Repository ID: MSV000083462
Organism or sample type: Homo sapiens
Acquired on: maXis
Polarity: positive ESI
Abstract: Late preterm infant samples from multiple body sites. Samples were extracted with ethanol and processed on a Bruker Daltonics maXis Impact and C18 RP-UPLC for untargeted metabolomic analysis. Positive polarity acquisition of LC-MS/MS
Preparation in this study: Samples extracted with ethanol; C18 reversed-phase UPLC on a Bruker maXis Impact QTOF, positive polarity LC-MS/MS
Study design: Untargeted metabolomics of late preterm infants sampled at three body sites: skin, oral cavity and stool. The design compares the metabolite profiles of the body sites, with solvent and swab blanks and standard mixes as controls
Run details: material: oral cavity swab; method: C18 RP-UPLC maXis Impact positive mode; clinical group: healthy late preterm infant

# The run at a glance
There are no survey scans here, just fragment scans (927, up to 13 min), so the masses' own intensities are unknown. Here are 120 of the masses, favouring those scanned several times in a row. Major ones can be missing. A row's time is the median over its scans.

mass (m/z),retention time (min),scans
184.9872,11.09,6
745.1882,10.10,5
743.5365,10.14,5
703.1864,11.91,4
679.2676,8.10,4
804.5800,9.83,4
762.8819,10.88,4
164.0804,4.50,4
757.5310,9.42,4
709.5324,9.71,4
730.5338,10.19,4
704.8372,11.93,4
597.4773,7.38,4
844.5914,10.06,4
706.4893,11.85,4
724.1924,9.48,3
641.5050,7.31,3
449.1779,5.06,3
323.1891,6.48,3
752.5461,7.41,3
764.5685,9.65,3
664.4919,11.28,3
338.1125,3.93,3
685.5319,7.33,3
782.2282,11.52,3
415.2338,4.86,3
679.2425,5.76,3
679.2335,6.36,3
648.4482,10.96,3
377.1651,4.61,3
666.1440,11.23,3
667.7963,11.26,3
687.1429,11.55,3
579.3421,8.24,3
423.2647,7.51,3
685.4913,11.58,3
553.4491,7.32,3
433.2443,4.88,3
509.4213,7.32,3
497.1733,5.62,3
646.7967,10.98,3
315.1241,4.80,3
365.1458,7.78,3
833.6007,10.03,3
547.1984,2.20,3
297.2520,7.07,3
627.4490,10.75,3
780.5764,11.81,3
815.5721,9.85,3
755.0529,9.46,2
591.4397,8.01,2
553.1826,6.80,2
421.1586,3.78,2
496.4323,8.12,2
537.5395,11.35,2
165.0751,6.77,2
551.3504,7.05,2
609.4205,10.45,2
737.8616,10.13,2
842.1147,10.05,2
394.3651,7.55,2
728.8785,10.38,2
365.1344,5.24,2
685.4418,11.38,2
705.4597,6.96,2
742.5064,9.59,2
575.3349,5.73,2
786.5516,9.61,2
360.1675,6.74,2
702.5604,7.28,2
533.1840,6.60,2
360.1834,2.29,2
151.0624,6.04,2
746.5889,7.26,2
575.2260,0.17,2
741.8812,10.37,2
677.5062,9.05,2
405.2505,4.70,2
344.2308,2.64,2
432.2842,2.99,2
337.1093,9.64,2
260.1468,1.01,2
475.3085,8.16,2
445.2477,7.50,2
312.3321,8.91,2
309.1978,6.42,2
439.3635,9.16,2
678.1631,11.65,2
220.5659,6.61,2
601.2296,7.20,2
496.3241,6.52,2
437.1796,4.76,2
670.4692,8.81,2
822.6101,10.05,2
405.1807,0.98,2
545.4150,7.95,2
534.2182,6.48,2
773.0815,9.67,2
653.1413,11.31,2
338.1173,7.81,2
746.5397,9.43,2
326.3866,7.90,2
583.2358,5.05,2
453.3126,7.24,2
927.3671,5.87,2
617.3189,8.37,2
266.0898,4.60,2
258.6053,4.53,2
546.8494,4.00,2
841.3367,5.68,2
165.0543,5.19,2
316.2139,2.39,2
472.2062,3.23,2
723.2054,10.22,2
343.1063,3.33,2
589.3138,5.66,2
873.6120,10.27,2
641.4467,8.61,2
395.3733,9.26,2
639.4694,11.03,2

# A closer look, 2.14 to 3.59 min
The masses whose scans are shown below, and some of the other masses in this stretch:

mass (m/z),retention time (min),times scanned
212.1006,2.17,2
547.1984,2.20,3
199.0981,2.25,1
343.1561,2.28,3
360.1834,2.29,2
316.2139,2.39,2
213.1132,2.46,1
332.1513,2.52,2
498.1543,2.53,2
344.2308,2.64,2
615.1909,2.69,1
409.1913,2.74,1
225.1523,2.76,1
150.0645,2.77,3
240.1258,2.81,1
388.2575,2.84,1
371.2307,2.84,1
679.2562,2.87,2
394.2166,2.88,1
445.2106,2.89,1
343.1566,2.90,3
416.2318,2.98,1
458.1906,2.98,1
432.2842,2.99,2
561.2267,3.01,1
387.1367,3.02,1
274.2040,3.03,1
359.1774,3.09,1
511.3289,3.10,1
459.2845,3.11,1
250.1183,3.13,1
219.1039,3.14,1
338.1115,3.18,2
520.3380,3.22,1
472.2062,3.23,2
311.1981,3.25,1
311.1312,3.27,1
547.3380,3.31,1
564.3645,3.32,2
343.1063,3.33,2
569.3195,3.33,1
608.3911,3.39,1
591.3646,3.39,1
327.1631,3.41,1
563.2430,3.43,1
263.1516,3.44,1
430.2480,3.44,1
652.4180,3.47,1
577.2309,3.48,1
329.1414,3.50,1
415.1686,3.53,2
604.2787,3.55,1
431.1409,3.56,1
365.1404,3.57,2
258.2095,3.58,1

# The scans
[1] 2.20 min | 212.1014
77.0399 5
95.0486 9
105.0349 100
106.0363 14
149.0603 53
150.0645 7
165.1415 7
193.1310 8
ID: [M+H]+ of C11H14O4; best candidate, uncertain: 2-(2-Hydroxyethoxy)ethyl benzoate, O=C(OCCOCCO)c1ccccc1. What was isolated is the M+1 isotope of that ion. Confidence 0.51.

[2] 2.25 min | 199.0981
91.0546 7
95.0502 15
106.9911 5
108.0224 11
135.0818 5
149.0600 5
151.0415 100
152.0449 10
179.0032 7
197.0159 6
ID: Likely formula C10H14O4 ([M+H]+, ion C10H15O4+). Some main peaks are unassigned, so the spectrum may be mixed.

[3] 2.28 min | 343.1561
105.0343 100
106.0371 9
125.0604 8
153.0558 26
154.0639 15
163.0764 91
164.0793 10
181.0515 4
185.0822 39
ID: [M+H]+ of C20H22O5; probably Di(propylene glycol) dibenzoate, CC(COCC(C)OC(=O)c1ccccc1)OC(=O)c1ccccc1 or a near isomer. Confidence 0.74.
Annotated peaks: 185.0822 C9H13O4+ (C11H10O lost) | 181.0515 C9H9O4+ (C11H14O lost) | 163.0764 C10H11O2+ (C10H12O3 lost) | 153.0558 C8H9O3+ (C12H14O2 lost) | 125.0604 C7H9O2+ | 105.0343 C7H5O+
Ranked candidates for C20H22O5 [M+H]+: 0.41 Di(propylene glycol) dibenzoate, CC(COCC(C)OC(=O)c1ccccc1)OC(=O)c1ccccc1 | 0.19 2-(2-benzoyloxypropoxy)propyl benzoate, CC(COC(=O)c1ccccc1)OCC(C)OC(=O)c1ccccc1 | 0.09 3-(3-benzoyloxypropoxy)propyl benzoate, O=C(OCCCOCCCOC(=O)c1ccccc1)c1ccccc1 | 0.07 2-(1-benzoyloxypropan-2-yloxy)propyl benzoate, CC(COC(=O)c1ccccc1)OC(C)COC(=O)c1ccccc1 | 0.24 not listed

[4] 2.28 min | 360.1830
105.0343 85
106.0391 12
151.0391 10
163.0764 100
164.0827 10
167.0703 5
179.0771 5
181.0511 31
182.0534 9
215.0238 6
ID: [M+NH4]+ of C20H22O5; best candidate, uncertain: Di(propylene glycol) dibenzoate, CC(COCC(C)OC(=O)c1ccccc1)OC(=O)c1ccccc1. Confidence 0.61.
Annotated peaks: 181.0511 C9H9O4+ (C11H17NO lost) | 167.0703 C9H11O3+ (C11H15NO2 lost) | 163.0764 C10H11O2+ (C10H15NO3 lost) | 151.0391 C8H7O3+ | 105.0343 C7H5O+
Ranked candidates for C20H22O5 [M+NH4]+: 0.61 Di(propylene glycol) dibenzoate, CC(COCC(C)OC(=O)c1ccccc1)OC(=O)c1ccccc1 | 0.14 2-(2-benzoyloxypropoxy)propyl benzoate, CC(COC(=O)c1ccccc1)OCC(C)OC(=O)c1ccccc1 | 0.06 2-(1-benzoyloxypropan-2-yloxy)propyl benzoate, CC(COC(=O)c1ccccc1)OC(C)COC(=O)c1ccccc1 | 0.04 3-(3-benzoyloxypropoxy)propyl benzoate, O=C(OCCCOCCCOC(=O)c1ccccc1)c1ccccc1 | 0.15 not listed

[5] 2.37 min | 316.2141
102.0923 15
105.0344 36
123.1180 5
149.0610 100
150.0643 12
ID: Likely formula C16H29NO5 ([M+H]+, ion C16H30NO5+). A better scan would help confirm this. Confidence 0.81.
Annotated peaks: 149.0610 C9H9O2+ | 123.1180 C9H15+ (C7H15NO5 lost) | 105.0344 C7H5O+ | 102.0923 C5H12NO+
Ranked candidates for C16H29NO5 [M+H]+: 0.09 COC(=O)CCC(=O)OCCN1C(C)(C)CC(O)CC1(C)C | 0.03 CC1(C)CC(OC(=O)CCCC(=O)O)CC(C)(C)N1CCO (in silico) | 0.88 not listed

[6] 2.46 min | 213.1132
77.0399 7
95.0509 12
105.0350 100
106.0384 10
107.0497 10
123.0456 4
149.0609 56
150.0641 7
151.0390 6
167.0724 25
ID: Likely formula C11H16O4 ([M+H]+, ion C11H17O4+). A better scan would help confirm this. Confidence 0.80.
Annotated peaks: 167.0724 C9H11O3+ (C2H6O lost) | 151.0390 C8H7O3+ | 149.0609 C9H9O2+ | 123.0456 C7H7O2+ (C4H10O2 lost) | 107.0497 C7H7O+ (C4H10O3 lost) | 105.0350 C7H5O+ | 95.0509 C6H7O+ (C5H10O3 lost) | 77.0399 C6H5+ (C5H12O4 lost)
Ranked candidates for C11H16O4 [M+H]+: 0.10 4-(3-hydroxypropyl)-2,6-dimethoxyphenol, COc1cc(CCCO)cc(OC)c1O | 0.03 2-[2-hydroxyethoxy(phenyl)methoxy]ethanol, OCCOC(OCCO)c1ccccc1 | 0.87 not listed

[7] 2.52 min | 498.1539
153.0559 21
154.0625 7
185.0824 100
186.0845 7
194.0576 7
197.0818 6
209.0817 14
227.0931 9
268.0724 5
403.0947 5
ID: Ion formula probably C19H29N3NaO9S+. Another ion of the same compound would help confirm this. Confidence 0.86.
Annotated peaks: 197.0818 C10H13O4+ | 185.0824 C9H13O4+ | 153.0559 C8H9O3+

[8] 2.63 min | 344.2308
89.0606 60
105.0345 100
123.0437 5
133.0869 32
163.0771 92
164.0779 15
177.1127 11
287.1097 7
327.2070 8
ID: Likely heptaethylene glycol, OCCOCCOCCOCCOCCOCCOCCO (C14H30O8, [M+NH4]+). Confidence 0.88.
Annotated peaks: 177.1127 C8H17O4+ (*CCOCCOCCOCCO) | 163.0771 C10H11O2+ | 133.0869 C6H13O3+ (*CCOCCOCCO) | 123.0437 C7H7O2+ | 105.0345 C7H5O+ | 89.0606 C4H9O2+ (*CCOCCO)
Ranked candidates for C14H30O8 [M+NH4]+: 0.88 heptaethylene glycol, OCCOCCOCCOCCOCCOCCOCCO | 0.12 not listed

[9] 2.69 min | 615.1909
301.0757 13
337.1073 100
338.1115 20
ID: Tentative formulas, best first: C27H35O16+ 0.60. Top candidate: [M+H]+ of C27H34O16. Under C27H35O16+: assigned ions: 337.1073 C20H17O5+, 301.0757 C9H17O11+. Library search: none.

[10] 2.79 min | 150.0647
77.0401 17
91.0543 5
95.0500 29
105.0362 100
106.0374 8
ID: Ion formula probably C7H8N3O+. A better scan would help confirm this. Some main peaks are unassigned, so the spectrum may be mixed.

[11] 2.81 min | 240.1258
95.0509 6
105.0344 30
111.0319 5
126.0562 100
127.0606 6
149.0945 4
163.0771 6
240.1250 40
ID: Likely formula C12H17NO4 ([M+H]+, ion C12H18NO4+). Confidence 0.75.
Annotated peaks: 240.1250 C12H18NO4+ (precursor) | 163.0771 C10H11O2+ (C2H7NO2 lost) | 126.0562 C6H8NO2+ (C6H10O2 lost) | 105.0344 C7H5O+ (C5H13NO3 lost) | 95.0509 C6H7O+ (C6H11NO3 lost)

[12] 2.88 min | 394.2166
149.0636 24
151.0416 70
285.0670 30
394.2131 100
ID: Likely formula C23H27N3O3 ([M+H]+, ion C23H28N3O3+). A better scan would help confirm this. Confidence 0.73.
Ranked candidates for C23H27N3O3 [M+H]+: 0.05 CCOc1cc(C(=O)N(C)CCCc2cc(-c3ccccc3)n[nH]2)ccc1OC | 0.04 CCOc1ccc(C(=O)NCCCc2cn(-c3ccccc3)nc2C)cc1OC | 0.04 CCOc1ccc(C(=O)N2CCCN(Cc3ccc(C#N)cc3)CC2)cc1OC | 0.87 not listed

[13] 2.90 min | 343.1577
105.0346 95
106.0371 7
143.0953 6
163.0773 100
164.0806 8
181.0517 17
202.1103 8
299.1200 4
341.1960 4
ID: [M+H]+ of C20H22O5; best candidate, uncertain: Di(propylene glycol) dibenzoate, CC(COCC(C)OC(=O)c1ccccc1)OC(=O)c1ccccc1. Confidence 0.59.
Annotated peaks: 181.0517 C9H9O4+ (C11H14O lost) | 163.0773 C10H11O2+ (C10H12O3 lost) | 105.0346 C7H5O+
Ranked candidates for C20H22O5 [M+H]+: 0.59 Di(propylene glycol) dibenzoate, CC(COCC(C)OC(=O)c1ccccc1)OC(=O)c1ccccc1 | 0.11 2-(2-benzoyloxypropoxy)propyl benzoate, CC(COC(=O)c1ccccc1)OCC(C)OC(=O)c1ccccc1 | 0.10 3-(3-benzoyloxypropoxy)propyl benzoate, O=C(OCCCOCCCOC(=O)c1ccccc1)c1ccccc1 | 0.09 2-(1-benzoyloxypropan-2-yloxy)propyl benzoate, CC(COC(=O)c1ccccc1)OC(C)COC(=O)c1ccccc1 | 0.11 not listed

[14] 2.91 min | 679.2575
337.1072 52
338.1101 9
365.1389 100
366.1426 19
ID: Tentative formulas, best first: C33H43O15+ 0.32. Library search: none.

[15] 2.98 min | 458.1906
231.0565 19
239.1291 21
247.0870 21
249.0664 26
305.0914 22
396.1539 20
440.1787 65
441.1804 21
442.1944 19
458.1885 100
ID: Precursor loses H2O to 440.1787. Tentative formulas, best first: C21H29N3NaO7+ 0.58; C23H28N3O7+ 0.36. Top candidate: [M+Na]+ of C21H29N3O7. Under C21H29N3NaO7+: fragment formulas: 440.1787 C21H27N3NaO6+, 305.0914 C18H13N2O3+. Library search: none.

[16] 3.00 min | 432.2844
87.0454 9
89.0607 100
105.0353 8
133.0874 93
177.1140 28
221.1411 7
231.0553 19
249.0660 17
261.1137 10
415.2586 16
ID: Likely Nonaethylene glycol, OCCOCCOCCOCCOCCOCCOCCOCCOCCO (C18H38O10, [M+NH4]+). Confidence 0.87.
Annotated peaks: 415.2586 C18H39O10+ (NH3 lost) | 221.1411 C10H21O5+ (*CCOCCOCCOCCOCCO) | 177.1140 C8H17O4+ (*CCOCCOCCOCCO) | 133.0874 C6H13O3+ (*CCOCCOCCO) | 105.0353 C7H5O+ | 89.0607 C4H9O2+ (*CCOCCO) | 87.0454 C4H7O2+
Ranked candidates for C18H38O10 [M+NH4]+: 0.87 Nonaethylene glycol, OCCOCCOCCOCCOCCOCCOCCOCCOCCO | 0.13 not listed

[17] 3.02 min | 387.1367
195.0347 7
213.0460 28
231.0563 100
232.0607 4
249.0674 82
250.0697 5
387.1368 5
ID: Likely metal adduct ion. Confidence 0.60.

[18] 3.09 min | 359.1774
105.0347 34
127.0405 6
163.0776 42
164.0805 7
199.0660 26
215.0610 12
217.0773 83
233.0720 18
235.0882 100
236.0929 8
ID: Tentative formulas, best first: C20H24FN2O3+ 0.13. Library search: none.

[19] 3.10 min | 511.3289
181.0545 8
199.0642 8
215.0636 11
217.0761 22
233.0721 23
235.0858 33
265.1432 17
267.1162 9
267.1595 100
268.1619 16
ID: Ion formula C26H48NaO8+; adduct and structure open. A better scan would help confirm this. Confidence 0.93.

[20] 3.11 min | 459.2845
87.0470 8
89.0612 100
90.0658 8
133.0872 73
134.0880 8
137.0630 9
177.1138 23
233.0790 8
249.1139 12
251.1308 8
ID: Likely decaethylene glycol, OCCOCCOCCOCCOCCOCCOCCOCCOCCOCCO (C20H42O11, [M+H]+). Confidence 0.85.
Annotated peaks: 251.1308 C14H19O4+ | 249.1139 C14H17O4+ | 233.0790 C13H13O4+ | 177.1138 C8H17O4+ (*CCOCCOCCOCCO) | 133.0872 C6H13O3+ (*CCOCCOCCO) | 89.0612 C4H9O2+ (*CCOCCO)
Ranked candidates for C20H42O11 [M+H]+: 0.85 decaethylene glycol, OCCOCCOCCOCCOCCOCCOCCOCCOCCOCCO | 0.15 not listed

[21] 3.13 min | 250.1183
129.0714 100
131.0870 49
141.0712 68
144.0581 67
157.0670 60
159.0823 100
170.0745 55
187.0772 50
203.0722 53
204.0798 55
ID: Ion formula probably C14H17O4+. What was isolated is the M+1 isotope of that ion. Confidence 0.84.

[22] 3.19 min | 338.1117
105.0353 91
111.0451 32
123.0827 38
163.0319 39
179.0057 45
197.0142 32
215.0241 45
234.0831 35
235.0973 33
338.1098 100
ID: Ion formula probably C18H18NaO5+. What was isolated is the M+1 isotope of that ion.

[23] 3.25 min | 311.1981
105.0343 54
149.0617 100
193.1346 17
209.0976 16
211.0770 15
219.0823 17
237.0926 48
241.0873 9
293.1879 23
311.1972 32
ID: Ion formula C16H27N2O4+; adduct and structure open. A better scan would help confirm this. Confidence 0.91.
Annotated peaks: 311.1972 C16H27N2O4+ (precursor) | 293.1879 C16H25N2O3+ (H2O lost) | 193.1346 C11H17N2O+ (C5H10O3 lost) | 149.0617 C9H9O2+ (C7H18N2O2 lost) | 105.0343 C7H5O+

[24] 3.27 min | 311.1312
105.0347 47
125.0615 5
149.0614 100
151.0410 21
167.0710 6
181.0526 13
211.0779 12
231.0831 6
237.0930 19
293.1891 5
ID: Ion formula probably C19H19O4+. A better scan would help confirm this. Confidence 0.82.
Annotated peaks: 237.0930 C16H13O2+ (C3H6O2 lost) | 231.0831 C17H11O+ | 211.0779 C14H11O2+ (C5H8O2 lost) | 167.0710 C9H11O3+ (C10H8O lost) | 151.0410 C8H7O3+ (C11H12O lost) | 149.0614 C9H9O2+ (C10H10O2 lost) | 125.0615 C7H9O2+ (C12H10O2 lost) | 105.0347 C7H5O+

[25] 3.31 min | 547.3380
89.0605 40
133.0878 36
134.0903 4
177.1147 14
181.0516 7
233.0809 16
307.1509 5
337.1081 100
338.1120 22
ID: Ion formula C24H51O13+; adduct and structure open. Some main peaks are unassigned, so the spectrum may be mixed.

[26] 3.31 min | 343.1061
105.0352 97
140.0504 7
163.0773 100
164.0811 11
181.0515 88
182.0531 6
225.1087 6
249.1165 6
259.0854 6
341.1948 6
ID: Tentatively COc1cc(C(=O)OCC2OC(O)C(O)C(O)C2O)cc(OC)c1O or a related isomer (C15H20O10, [M+H-H2O]+). Confidence 0.51.
Annotated peaks: 181.0515 C9H9O4+ (C6H10O5 lost) | 163.0773 C10H11O2+ (C5H8O7 lost) | 105.0352 C7H5O+
Ranked candidates for C15H20O10 [M+H-H2O]+: 0.30 COc1cc(C(=O)OCC2OC(O)C(O)C(O)C2O)cc(OC)c1O | 0.08 Benzoic acid + 1O, 2MeO, O-Hex, COc1cc(C(=O)OC2OC(CO)C(O)C(O)C2O)cc(OC)c1O | 0.05 COc1cc(C(=O)OC2C(O)OC(CO)C(O)C2O)cc(OC)c1O | 0.04 COc1cc(C(=O)OC2C(O)C(O)OC(CO)C2O)cc(OC)c1O (in silico) | 0.53 not listed

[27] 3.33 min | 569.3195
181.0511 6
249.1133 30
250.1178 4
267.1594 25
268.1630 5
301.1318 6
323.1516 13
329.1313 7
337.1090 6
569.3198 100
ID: [M+Na]+ of C24H50O13; probably dodecaethylene glycol, OCCOCCOCCOCCOCCOCCOCCOCCOCCOCCOCCOCCO or a near isomer. Another ion of the same compound would help confirm this. Confidence 0.71.
Annotated peaks: 569.3198 C24H50NaO13+ (precursor) | 337.1090 C11H22NaO10+ | 301.1318 C14H21O7+ | 181.0511 C9H9O4+

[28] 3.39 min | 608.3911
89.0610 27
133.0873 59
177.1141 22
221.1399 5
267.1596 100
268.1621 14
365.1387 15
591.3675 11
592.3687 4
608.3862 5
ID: [M+NH4]+ of C26H54O14; best candidate, uncertain: HO-PEG13-OH, OCCOCCOCCOCCOCCOCCOCCOCCOCCOCCOCCOCCOCCO. Confidence 0.62. Class: Organooxygen compounds.
Annotated peaks: 608.3862 C26H58NO14+ (precursor) | 591.3675 C26H55O14+ (NH3 lost) | 267.1596 C15H23O4+ | 221.1399 C10H21O5+ | 177.1141 C8H17O4+ | 133.0873 C6H13O3+ | 89.0610 C4H9O2+
Ranked candidates for C26H54O14 [M+NH4]+: 0.62 HO-PEG13-OH, OCCOCCOCCOCCOCCOCCOCCOCCOCCOCCOCCOCCOCCO | 0.38 not listed

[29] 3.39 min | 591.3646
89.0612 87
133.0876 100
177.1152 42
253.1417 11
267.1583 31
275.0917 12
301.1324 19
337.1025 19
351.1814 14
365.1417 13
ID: Appears at about the same time as scan 28, and together they fit one molecule, C26H54O14, as [M+NH4]+ there and [M+H]+ here. [M+H]+ of C26H54O14; best candidate, uncertain: HO-PEG13-OH, OCCOCCOCCOCCOCCOCCOCCOCCOCCOCCOCCOCCOCCO. Confidence 0.69. Class: Organooxygen compounds. A better scan would help confirm this.
Annotated peaks: 337.1025 C9H21O13+ | 301.1324 C14H21O7+ | 275.0917 C15H15O5+ | 267.1583 C15H23O4+ | 253.1417 C14H21O4+ | 133.0876 C6H13O3+ | 89.0612 C4H9O2+
Ranked candidates for C26H54O14 [M+H]+: 0.69 HO-PEG13-OH, OCCOCCOCCOCCOCCOCCOCCOCCOCCOCCOCCOCCOCCO | 0.31 not listed

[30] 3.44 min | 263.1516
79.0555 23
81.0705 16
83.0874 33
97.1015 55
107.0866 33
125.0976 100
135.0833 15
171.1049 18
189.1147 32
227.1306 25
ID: Probably MG 9:1;O2, C12H22O6, as [M+H]+. Confidence 0.75.
Annotated peaks: 227.1306 C12H19O4+ (2 H2O lost) | 189.1147 C9H17O4+ (C3H6O2 lost) | 125.0976 C8H13O+ (C4H10O5 lost) | 107.0866 C8H11+ | 97.1015 C7H13+ (C5H10O6 lost) | 83.0874 C6H11+ (C6H12O6 lost) | 81.0705 C6H9+ (C6H14O6 lost) | 79.0555 C6H7+

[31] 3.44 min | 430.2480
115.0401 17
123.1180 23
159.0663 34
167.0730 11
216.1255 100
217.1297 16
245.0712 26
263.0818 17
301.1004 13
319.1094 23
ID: Tentatively COC(=O)CCC(=O)OCCN1C(C)(C)CC(OC(=O)CCC(=O)OC)CC1(C)C or a related isomer (C21H35NO8, [M+H]+). Confidence 0.51.
Annotated peaks: 216.1255 C10H18NO4+ | 159.0663 C7H11O4+ | 123.1180 C9H15+ | 115.0401 C5H7O3+
Ranked candidates for C21H35NO8 [M+H]+: 0.34 COC(=O)CCC(=O)OCCN1C(C)(C)CC(OC(=O)CCC(=O)OC)CC1(C)C | 0.07 CC1(C)CC(OC(=O)CCCC(=O)O)CC(C)(C)N1CCOC(=O)CCCC(=O)O (in silico) | 0.59 not listed

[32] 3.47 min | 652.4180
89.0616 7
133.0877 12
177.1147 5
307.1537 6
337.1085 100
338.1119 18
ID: Ion formula probably C28H62NO15+.

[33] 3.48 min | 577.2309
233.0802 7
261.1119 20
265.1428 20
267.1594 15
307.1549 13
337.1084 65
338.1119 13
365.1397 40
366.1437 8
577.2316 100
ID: Tentatively Ssioriside, COc1cc(CC(CO)C(COC2OCC(O)C(O)C2O)Cc2cc(OC)c(O)c(OC)c2)cc(OC)c1O or a related isomer (C27H38O12, [M+Na]+). Another ion of the same compound would help confirm this. Confidence 0.50.

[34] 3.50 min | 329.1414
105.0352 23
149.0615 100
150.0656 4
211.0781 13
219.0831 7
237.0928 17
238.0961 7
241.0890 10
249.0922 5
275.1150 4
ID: Likely formula C19H20O5 ([M+H]+, ion C19H21O5+). A better scan would help confirm this. Confidence 0.80.
Annotated peaks: 249.0922 C17H13O2+ | 241.0890 C15H13O3+ (C4H8O2 lost) | 237.0928 C16H13O2+ (C3H8O3 lost) | 219.0831 C16H11O+ | 211.0781 C14H11O2+ (C5H10O3 lost) | 149.0615 C9H9O2+ (C10H12O3 lost) | 105.0352 C7H5O+
Ranked candidates for C19H20O5 [M+H]+: 0.09 O=C1CCc2ccc(O)c(c2)-c2cc(ccc2O)CC(O)C(O)C1 | 0.06 Casuarinondiol, O=C1CCC(O)Cc2ccc(O)c(c2)-c2cc(ccc2O)CC1O | 0.05 O=C1CCc2ccc(O)c(c2)-c2cc(ccc2O)CC(O)CC1O | 0.80 not listed

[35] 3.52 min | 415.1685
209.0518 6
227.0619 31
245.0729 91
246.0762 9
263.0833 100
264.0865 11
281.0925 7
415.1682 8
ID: Tentative formulas, best first: C22H27N2O4S+ 0.51. Top candidate: [M+H]+ of C22H26N2O4S. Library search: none.

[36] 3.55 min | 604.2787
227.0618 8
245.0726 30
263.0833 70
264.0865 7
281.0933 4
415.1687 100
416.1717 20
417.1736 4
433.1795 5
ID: Ion formula probably C30H39N5NaO7+. Another ion of the same compound would help confirm this. Confidence 0.73.

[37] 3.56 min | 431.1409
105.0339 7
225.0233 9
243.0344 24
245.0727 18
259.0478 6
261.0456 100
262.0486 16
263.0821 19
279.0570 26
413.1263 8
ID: Tentative formulas, best first: C16H23N4O10+ 0.28; C20H23N4O5S+ 0.14. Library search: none.

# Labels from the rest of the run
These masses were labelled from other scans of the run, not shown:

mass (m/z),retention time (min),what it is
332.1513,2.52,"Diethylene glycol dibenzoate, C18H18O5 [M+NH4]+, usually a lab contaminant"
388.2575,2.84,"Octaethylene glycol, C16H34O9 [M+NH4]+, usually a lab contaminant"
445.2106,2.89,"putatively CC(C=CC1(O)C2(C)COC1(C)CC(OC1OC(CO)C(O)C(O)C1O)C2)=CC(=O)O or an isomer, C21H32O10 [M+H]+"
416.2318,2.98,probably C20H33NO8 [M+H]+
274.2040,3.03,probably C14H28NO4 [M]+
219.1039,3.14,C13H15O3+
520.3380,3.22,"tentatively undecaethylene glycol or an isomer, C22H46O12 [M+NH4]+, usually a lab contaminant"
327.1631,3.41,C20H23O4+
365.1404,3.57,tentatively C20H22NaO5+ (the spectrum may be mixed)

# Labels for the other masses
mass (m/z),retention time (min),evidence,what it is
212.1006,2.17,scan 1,perhaps an isotope peak of C11H15O4+
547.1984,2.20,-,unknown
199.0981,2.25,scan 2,probably C10H14O4 [M+H]+ (the spectrum may be mixed)
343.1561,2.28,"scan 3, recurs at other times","likely Di(propylene glycol) dibenzoate or an isomer, C20H22O5 [M+H]+, usually a lab contaminant (perhaps background, or a peak's tail)"
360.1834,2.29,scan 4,"tentatively Di(propylene glycol) dibenzoate, C20H22O5 [M+NH4]+, usually a lab contaminant"
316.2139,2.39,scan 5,probably C16H29NO5 [M+H]+
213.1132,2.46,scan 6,probably C11H16O4 [M+H]+
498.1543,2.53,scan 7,tentatively C19H29N3NaO9S+
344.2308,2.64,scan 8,"likely heptaethylene glycol, C14H30O8 [M+NH4]+, usually a lab contaminant"
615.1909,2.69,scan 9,unknown
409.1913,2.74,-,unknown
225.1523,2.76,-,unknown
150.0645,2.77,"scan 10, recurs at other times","tentatively C7H8N3O+ (the spectrum may be mixed) (perhaps background, or a peak's tail)"
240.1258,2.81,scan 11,probably C12H17NO4 [M+H]+
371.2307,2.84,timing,"probably [M+H]+ of the molecule that gives 388.2575 (Octaethylene glycol), usually a lab contaminant"
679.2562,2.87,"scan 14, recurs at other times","unknown (perhaps background, or a peak's tail)"
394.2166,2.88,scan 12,probably C23H27N3O3 [M+H]+
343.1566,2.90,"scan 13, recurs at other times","tentatively Di(propylene glycol) dibenzoate, C20H22O5 [M+H]+, usually a lab contaminant (perhaps background, or a peak's tail)"
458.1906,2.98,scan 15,unknown
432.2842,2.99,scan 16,"likely Nonaethylene glycol, C18H38O10 [M+NH4]+, usually a lab contaminant"
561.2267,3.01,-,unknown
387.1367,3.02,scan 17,probably a metal adduct ion
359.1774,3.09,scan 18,unknown
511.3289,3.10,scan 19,probably C26H48NaO8+
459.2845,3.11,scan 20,"likely decaethylene glycol, C20H42O11 [M+H]+, usually a lab contaminant"
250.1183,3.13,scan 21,perhaps an isotope peak of C14H17O4+
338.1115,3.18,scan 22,perhaps an isotope peak of C18H18NaO5+
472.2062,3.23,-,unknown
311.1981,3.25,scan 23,probably C16H27N2O4+
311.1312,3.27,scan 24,tentatively C19H19O4+
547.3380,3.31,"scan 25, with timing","probably [M+H]+ of the molecule that gives 569.3195 (likely dodecaethylene glycol or an isomer), usually a lab contaminant"
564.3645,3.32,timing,"probably [M+NH4]+ of the molecule that gives 569.3195 (likely dodecaethylene glycol or an isomer), usually a lab contaminant"
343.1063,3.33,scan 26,"tentatively COc1cc(C(=O)OCC2OC(O)C(O)C(O)C2O)cc(OC)c1O or an isomer, C15H20O10 [M+H-H2O]+"
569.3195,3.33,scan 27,"likely dodecaethylene glycol or an isomer, C24H50O13 [M+Na]+, usually a lab contaminant"
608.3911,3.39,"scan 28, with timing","probably [M+NH4]+ of the molecule that gives 591.3646 (tentatively HO-PEG13-OH), usually a lab contaminant"
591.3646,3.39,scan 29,"tentatively HO-PEG13-OH, C26H54O14 [M+H]+, usually a lab contaminant"
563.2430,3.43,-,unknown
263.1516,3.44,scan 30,"likely MG 9:1;O2, C12H22O6 [M+H]+"
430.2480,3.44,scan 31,"tentatively COC(=O)CCC(=O)OCCN1C(C)(C)CC(OC(=O)CCC(=O)OC)CC1(C)C or an isomer, C21H35NO8 [M+H]+, usually a lab contaminant"
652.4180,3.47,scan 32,tentatively C28H62NO15+
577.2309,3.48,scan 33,"tentatively Ssioriside or an isomer, C27H38O12 [M+Na]+"
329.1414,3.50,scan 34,probably C19H20O5 [M+H]+
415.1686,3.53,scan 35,unknown
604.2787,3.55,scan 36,tentatively C30H39N5NaO7+
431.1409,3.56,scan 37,unknown
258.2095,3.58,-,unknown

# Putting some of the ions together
- At 2.84 min, 2 masses probably come from one molecule, Octaethylene glycol (C16H34O9), usually a lab contaminant: 388.2575 [M+NH4]+ and 371.2307 [M+H]+.
- At 3.33 min, 3 masses probably come from one molecule, likely dodecaethylene glycol or an isomer (C24H50O13), usually a lab contaminant: 569.3195 [M+Na]+, 547.3380 [M+H]+ and 564.3645 [M+NH4]+.
- At 3.39 min, 2 masses probably come from one molecule, tentatively HO-PEG13-OH (C26H54O14), usually a lab contaminant: 591.3646 [M+H]+ and 608.3911 [M+NH4]+.